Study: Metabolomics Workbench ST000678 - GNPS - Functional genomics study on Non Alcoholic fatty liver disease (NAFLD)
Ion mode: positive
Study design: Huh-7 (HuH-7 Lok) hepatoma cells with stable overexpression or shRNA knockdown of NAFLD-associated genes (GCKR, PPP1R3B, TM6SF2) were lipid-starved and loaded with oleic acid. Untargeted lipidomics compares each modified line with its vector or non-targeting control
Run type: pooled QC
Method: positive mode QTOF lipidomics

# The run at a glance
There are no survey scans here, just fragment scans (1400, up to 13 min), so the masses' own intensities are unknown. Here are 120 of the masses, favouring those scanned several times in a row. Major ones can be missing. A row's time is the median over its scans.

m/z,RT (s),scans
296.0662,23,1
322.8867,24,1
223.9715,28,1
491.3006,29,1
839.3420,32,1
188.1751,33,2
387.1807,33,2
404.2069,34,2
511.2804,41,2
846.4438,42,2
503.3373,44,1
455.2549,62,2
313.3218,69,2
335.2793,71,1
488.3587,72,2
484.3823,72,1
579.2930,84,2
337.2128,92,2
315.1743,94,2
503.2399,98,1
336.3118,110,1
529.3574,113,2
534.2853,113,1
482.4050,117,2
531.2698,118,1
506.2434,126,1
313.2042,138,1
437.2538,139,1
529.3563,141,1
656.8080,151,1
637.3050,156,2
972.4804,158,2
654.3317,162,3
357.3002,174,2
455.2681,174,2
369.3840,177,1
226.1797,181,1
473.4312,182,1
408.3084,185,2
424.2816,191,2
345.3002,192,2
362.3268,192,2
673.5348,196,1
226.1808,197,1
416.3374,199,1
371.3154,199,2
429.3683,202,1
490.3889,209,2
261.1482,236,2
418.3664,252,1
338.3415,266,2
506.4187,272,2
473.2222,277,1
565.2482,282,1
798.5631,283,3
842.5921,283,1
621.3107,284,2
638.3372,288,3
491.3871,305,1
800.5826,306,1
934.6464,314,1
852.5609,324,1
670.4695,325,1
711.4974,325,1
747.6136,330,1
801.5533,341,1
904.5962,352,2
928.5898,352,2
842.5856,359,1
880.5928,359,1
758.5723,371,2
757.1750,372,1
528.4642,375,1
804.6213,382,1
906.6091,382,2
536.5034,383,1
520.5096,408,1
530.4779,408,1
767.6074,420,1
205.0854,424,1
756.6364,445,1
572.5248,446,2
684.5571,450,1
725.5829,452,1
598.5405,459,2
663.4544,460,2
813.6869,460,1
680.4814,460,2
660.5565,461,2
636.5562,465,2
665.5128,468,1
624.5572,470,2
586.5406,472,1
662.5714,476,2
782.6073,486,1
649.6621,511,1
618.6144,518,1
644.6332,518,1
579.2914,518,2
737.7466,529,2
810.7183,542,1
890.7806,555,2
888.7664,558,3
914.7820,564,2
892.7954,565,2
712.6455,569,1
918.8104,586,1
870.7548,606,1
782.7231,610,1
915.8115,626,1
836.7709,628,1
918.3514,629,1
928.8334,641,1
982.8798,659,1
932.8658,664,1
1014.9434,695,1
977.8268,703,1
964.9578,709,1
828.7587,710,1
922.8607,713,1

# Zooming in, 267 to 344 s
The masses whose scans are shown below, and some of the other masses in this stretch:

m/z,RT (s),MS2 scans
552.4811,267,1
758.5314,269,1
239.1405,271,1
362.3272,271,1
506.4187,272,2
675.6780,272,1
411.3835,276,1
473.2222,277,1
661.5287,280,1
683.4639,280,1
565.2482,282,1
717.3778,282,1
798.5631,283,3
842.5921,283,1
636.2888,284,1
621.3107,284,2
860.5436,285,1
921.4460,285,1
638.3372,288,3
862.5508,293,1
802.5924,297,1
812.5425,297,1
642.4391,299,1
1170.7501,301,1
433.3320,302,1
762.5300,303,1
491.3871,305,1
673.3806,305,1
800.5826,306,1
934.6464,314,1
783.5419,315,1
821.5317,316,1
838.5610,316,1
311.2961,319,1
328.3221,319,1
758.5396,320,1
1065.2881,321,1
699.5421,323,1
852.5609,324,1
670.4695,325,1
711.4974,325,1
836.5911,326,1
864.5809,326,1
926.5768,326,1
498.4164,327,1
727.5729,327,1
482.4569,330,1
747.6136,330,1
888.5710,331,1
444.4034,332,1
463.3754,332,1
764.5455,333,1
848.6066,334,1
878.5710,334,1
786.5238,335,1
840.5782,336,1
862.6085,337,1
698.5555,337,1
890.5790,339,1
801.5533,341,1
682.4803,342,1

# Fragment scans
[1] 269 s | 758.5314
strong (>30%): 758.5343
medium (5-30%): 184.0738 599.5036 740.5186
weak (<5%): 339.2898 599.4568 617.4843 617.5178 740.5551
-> Ion formula probably C41H77NO9P+.
Peak formulas, by exact mass: 184.0738 C5H15NO4P+; 339.2898 C21H39O3+; 599.4568 C38H64O3P+; 599.5036 C39H67O4+; 740.5186 C41H75NO8P+ (loss of H2O); 758.5343 C41H77NO9P+ (precursor)

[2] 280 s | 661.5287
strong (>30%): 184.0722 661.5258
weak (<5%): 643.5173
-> Composition C36H74N2O6P+; not identified further.

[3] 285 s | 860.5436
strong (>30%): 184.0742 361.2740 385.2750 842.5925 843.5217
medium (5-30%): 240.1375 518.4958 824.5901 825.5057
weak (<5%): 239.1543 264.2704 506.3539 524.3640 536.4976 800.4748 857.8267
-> Composition C48H79NO10P+; not identified further. Likely class: Glycerophospholipids.
Peak formulas, by exact mass: 184.0742 C5H15NO4P+; 240.1375 C16H18NO+; 361.2740 C23H37O3+; 385.2750 C25H37O3+; 518.4958 C34H64NO2+; 825.5057 C48H74O9P+ (loss of H2O + NH3); 843.5217 C48H76O10P+ (loss of NH3)

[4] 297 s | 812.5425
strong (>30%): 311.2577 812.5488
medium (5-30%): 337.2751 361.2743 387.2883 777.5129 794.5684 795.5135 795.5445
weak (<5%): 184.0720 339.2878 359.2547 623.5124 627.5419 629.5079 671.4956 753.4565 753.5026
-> Composition C44H79NO10P+; not identified further. Likely class: Glycerophospholipids.
Peak formulas, by exact mass: 311.2577 C19H35O3+; 337.2751 C21H37O3+; 339.2878 C21H39O3+; 361.2743 C23H37O3+; 387.2883 C25H39O3+; 753.5026 C42H74O9P+ (loss of C2H5NO); 795.5135 C44H76O10P+ (loss of NH3); 795.5445 C44H78NO9P+•; 812.5488 C44H79NO10P+ (precursor)

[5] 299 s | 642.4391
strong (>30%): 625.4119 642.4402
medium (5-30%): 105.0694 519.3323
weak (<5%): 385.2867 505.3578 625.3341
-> Ion formula probably C38H60NO7+.
Candidates for C38H56O7 [M+NH4]+, with the chance of each: CCCCCCCCCCCCCCCC(=O)OCC(O)C1OC(c2ccc(C)cc2)OC2COC(c3ccc(C)cc3)OC21 (in silico): 0.10; none of these: 0.90
Peak formulas, by exact mass: 105.0694 C8H9+; 519.3323 C30H47O7+; 625.4119 C38H57O7+ (loss of NH3); 642.4402 C38H60NO7+ (precursor)

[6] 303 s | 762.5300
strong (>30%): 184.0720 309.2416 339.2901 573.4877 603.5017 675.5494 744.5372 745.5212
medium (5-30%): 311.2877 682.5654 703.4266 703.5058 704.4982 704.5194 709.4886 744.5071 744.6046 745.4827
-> Composition C40H77NO10P+; not identified further. Likely class: Glycerophospholipids. A better scan would help confirm this.
Peak formulas, by exact mass: 309.2416 C19H33O3+; 339.2901 C21H39O3+; 573.4877 C37H65O4+; 682.5654 C40H76NO7+ (loss of HPO3); 704.5194 C38H75NO8P+ (loss of C2H2O2); 745.5212 C40H76NO9P+•

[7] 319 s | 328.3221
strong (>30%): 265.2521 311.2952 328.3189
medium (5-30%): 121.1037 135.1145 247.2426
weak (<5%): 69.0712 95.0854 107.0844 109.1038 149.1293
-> Probably FA 18:1 ethyl ester, C20H38O2, as [M+NH4]+.
Peak formulas, by exact mass: 247.2426 C18H31+; 265.2521 C18H33O+; 311.2952 C20H39O2+ (loss of NH3); 328.3189 C20H42NO2+ (precursor)

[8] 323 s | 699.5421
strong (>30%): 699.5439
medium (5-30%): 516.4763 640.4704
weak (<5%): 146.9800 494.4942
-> C37H77N2NaO6P+; most likely C37H77N2O6P as [M+Na]+. No structure assigned.
Peak formulas, by exact mass: 494.4942 C32H64NO2+; 640.4704 C34H68NNaO6P+ (loss of C3H9N); 699.5439 C37H77N2NaO6P+ (precursor)

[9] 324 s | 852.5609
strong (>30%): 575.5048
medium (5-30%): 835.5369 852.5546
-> Lipid: PI 34:2 (C43H79O13P, [M+NH4]+).
Peak formulas, by exact mass: 575.5048 C37H67O4+; 835.5369 C43H80O13P+ (loss of NH3); 852.5546 C43H83NO13P+ (precursor)

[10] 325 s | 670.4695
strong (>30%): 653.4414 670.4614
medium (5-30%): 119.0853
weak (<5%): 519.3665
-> Losses from the precursor: NH3 to 653.4414. By mass alone: 119.0853 C9H11+.

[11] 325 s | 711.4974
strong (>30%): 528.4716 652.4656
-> Ion formula probably C42H67N2O7+. This ion alone may not settle the call.

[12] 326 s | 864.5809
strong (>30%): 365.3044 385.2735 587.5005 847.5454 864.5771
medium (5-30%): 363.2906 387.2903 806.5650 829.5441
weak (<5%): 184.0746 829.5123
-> Ion formula probably C48H83NO10P+.
Peak formulas, by exact mass: 363.2906 C23H39O3+; 365.3044 C23H41O3+; 387.2903 C25H39O3+; 587.5005 C38H67O4+; 806.5650 C46H81NO8P+ (loss of C2H2O2); 847.5454 C48H80O10P+ (loss of NH3); 864.5771 C48H83NO10P+ (precursor)

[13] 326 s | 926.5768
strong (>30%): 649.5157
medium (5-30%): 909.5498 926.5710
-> C49H85NO13P+; most likely C49H81O13P as [M+NH4]+. No structure assigned. Likely class: Glycerophospholipids.
Peak formulas, by exact mass: 909.5498 C49H82O13P+ (loss of NH3); 926.5710 C49H85NO13P+ (precursor)

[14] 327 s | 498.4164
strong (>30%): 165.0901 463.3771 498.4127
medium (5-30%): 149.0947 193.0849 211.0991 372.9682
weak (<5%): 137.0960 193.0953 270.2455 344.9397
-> C29H56NO5+; most likely C29H52O5 as [M+NH4]+. No structure assigned.
Peak formulas, by exact mass: 165.0901 C10H13O2+; 193.0849 C11H13O3+; 463.3771 C29H51O4+ (loss of H2O + NH3); 498.4127 C29H56NO5+ (precursor)

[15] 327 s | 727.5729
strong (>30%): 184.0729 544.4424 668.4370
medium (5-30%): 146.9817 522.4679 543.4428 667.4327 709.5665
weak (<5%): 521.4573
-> Ion formula probably C41H80N2O6P+. A better scan would help confirm this.

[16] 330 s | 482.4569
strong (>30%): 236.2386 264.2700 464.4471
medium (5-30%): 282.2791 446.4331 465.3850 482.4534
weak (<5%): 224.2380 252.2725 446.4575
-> [M+H]+ of Cer 30:1;O2, C30H59NO3 (rule-based lipid annotation). Only the total of carbons and double bonds is known.
Peak formulas, by exact mass: 236.2386 C16H30N+; 264.2700 C18H34N+; 282.2791 C18H36NO+; 464.4471 C30H58NO2+ (loss of H2O); 482.4534 C30H60NO3+ (precursor)

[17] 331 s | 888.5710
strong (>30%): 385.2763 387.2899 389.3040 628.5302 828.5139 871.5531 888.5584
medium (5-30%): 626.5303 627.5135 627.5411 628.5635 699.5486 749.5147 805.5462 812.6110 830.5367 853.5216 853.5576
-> Ion formula probably C50H83NO10P+.
Peak formulas, by exact mass: 385.2763 C28H35N+•; 387.2899 C25H39O3+; 389.3040 C25H41O3+; 628.5302 C40H70NO4+; 699.5486 C44H76O4P+; 828.5139 C47H75NO9P+ (loss of C3H8O); 830.5367 C47H77NO9P+ (loss of C3H6O); 853.5576 C50H80NO8P+•; 871.5531 C50H80O10P+ (loss of NH3)

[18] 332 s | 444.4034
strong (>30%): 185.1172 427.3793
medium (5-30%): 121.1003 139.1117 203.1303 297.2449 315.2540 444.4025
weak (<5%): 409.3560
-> C26H54NO4+; most likely C26H50O4 as [M+NH4]+. No structure assigned. Likely class: Fatty Acyls.
Peak formulas, by exact mass: 121.1003 C9H13+; 139.1117 C9H15O+; 185.1172 C10H17O3+; 315.2540 C18H35O4+; 427.3793 C26H51O4+ (loss of NH3); 444.4025 C26H54NO4+ (precursor)

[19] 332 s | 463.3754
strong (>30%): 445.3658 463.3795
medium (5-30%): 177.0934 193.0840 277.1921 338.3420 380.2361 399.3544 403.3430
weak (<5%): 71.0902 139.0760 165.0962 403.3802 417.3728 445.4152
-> Losses from the precursor: H2O to 445.3658. By mass alone: 139.0760 C8H11O2+.

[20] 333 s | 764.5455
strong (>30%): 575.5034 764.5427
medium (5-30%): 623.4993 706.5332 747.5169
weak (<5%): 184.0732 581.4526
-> Level 3: PG 34:2 | C40H75O10P | [M+NH4]+. Sum composition; the individual chains are not resolved.
Peak formulas, by exact mass: 575.5034 C37H67O4+; 623.4993 C34H72O7P+; 747.5169 C40H76O10P+ (loss of NH3); 764.5427 C40H79NO10P+ (precursor)

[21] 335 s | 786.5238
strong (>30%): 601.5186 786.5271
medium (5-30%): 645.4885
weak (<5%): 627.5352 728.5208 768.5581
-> PS 36:3, C42H76NO10P, [M+H]+; phosphatidylserine by its class-specific fragments.
Peak formulas, by exact mass: 601.5186 C39H69O4+; 728.5208 C40H75NO8P+ (loss of C2H2O2); 786.5271 C42H77NO10P+ (precursor)

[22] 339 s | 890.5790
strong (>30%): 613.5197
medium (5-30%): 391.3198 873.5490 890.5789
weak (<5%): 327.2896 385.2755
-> phosphatidylinositol; PI 37:4; C46H81O13P; [M+NH4]+.
Peak formulas, by exact mass: 385.2755 C25H37O3+; 391.3198 C25H43O3+; 613.5197 C40H69O4+; 873.5490 C46H82O13P+ (loss of NH3); 890.5789 C46H85NO13P+ (precursor)

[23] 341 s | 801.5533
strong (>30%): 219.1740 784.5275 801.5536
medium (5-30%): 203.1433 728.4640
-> [M+NH4]+ of C48H69N3O6; best candidate, uncertain: Irganox 3114, CC(C)(C)c1cc(Cn2c(=O)n(Cc3cc(C(C)(C)C)c(O)c(C(C)(C)C)c3)c(=O)n(Cc3cc(C(C)(C)C)c(O)c(C(C)(C)C)c3)c2=O)cc(C(C)(C)C)c1O.
Candidates for C48H69N3O6 [M+NH4]+, with the chance of each: Irganox 3114, CC(C)(C)c1cc(Cn2c(=O)n(Cc3cc(C(C)(C)C)c(O)c(C(C)(C)C)c3)c(=O)n(Cc3cc(C(C)(C)C)c(O)c(C(C)(C)C)c3)c2=O)cc(C(C)(C)C)c1O: 0.66; none of these: 0.34
Peak formulas, by exact mass: 203.1433 C14H19O+; 219.1740 C15H23O+; 728.4640 C44H62N3O6+ (loss of C4H11N); 784.5275 C48H70N3O6+ (loss of NH3); 801.5536 C48H73N4O6+ (precursor)

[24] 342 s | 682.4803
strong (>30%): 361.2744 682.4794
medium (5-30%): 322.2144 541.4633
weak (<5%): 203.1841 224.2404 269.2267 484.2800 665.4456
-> Ion formula probably C38H69NO7P+.
Peak formulas, by exact mass: 269.2267 C20H29+; 322.2144 C15H33NO4P+; 361.2744 C23H37O3+; 484.2800 C25H43NO6P+; 541.4633 C36H61O3+; 682.4794 C38H69NO7P+ (precursor)

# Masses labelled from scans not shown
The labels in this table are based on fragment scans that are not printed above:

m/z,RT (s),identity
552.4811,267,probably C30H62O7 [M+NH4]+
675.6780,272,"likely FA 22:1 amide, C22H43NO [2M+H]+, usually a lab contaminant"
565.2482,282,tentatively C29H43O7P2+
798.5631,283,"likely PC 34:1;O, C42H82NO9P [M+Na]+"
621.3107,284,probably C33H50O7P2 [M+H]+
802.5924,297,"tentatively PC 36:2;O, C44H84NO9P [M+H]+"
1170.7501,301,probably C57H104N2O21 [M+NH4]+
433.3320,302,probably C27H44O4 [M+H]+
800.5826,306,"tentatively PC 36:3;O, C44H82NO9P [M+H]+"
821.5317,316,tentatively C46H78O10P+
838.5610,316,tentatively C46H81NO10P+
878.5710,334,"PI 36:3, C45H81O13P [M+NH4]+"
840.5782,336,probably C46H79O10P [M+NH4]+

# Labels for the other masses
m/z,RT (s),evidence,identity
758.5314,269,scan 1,tentatively C41H77NO9P+
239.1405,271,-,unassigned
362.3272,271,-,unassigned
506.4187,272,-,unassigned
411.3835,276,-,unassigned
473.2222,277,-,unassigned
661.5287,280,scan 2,probably C36H74N2O6P+
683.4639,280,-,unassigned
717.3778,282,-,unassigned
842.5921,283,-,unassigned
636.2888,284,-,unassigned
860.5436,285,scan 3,C48H79NO10P+
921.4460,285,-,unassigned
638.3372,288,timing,probably [M+NH4]+ of the molecule that gives 621.3107 (C33H50O7P2)
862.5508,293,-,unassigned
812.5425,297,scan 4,C44H79NO10P+
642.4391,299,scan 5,tentatively C38H60NO7+
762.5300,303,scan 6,probably C40H77NO10P+
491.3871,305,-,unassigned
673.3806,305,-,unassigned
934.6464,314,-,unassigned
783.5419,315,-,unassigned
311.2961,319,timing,probably [M+H]+ of the molecule that gives 328.3221 (likely FA 18:1 ethyl ester)
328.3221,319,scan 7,"likely FA 18:1 ethyl ester, C20H38O2 [M+NH4]+"
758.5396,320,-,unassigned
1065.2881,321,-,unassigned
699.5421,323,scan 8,probably C37H77N2O6P [M+Na]+
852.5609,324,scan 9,"PI 34:2, C43H79O13P [M+NH4]+"
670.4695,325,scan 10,unassigned
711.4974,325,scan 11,tentatively C42H67N2O7+
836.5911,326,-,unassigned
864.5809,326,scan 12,tentatively C48H83NO10P+
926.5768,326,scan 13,probably C49H81O13P [M+NH4]+
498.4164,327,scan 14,probably C29H52O5 [M+NH4]+
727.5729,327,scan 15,tentatively C41H80N2O6P+
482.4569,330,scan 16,"Cer 30:1;O2, C30H59NO3 [M+H]+"
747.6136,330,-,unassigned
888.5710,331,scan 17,tentatively C50H83NO10P+
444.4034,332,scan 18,probably C26H50O4 [M+NH4]+
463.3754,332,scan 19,unassigned
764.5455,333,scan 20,"PG 34:2 or its isomer BMP, C40H75O10P [M+NH4]+"
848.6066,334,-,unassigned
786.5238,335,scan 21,"PS 36:3, C42H76NO10P [M+H]+"
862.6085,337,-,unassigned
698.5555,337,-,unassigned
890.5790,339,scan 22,"PI 37:4, C46H81O13P [M+NH4]+"
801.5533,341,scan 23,"tentatively Irganox 3114, C48H69N3O6 [M+NH4]+, usually a lab contaminant"
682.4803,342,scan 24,tentatively C38H69NO7P+

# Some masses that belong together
- At 284 s, 2 masses probably come from one molecule, C33H50O7P2: 621.3107 [M+H]+ and 638.3372 [M+NH4]+.
- At 319 s, 2 masses probably come from one molecule, likely FA 18:1 ethyl ester (C20H38O2): 328.3221 [M+NH4]+ and 311.2961 [M+H]+.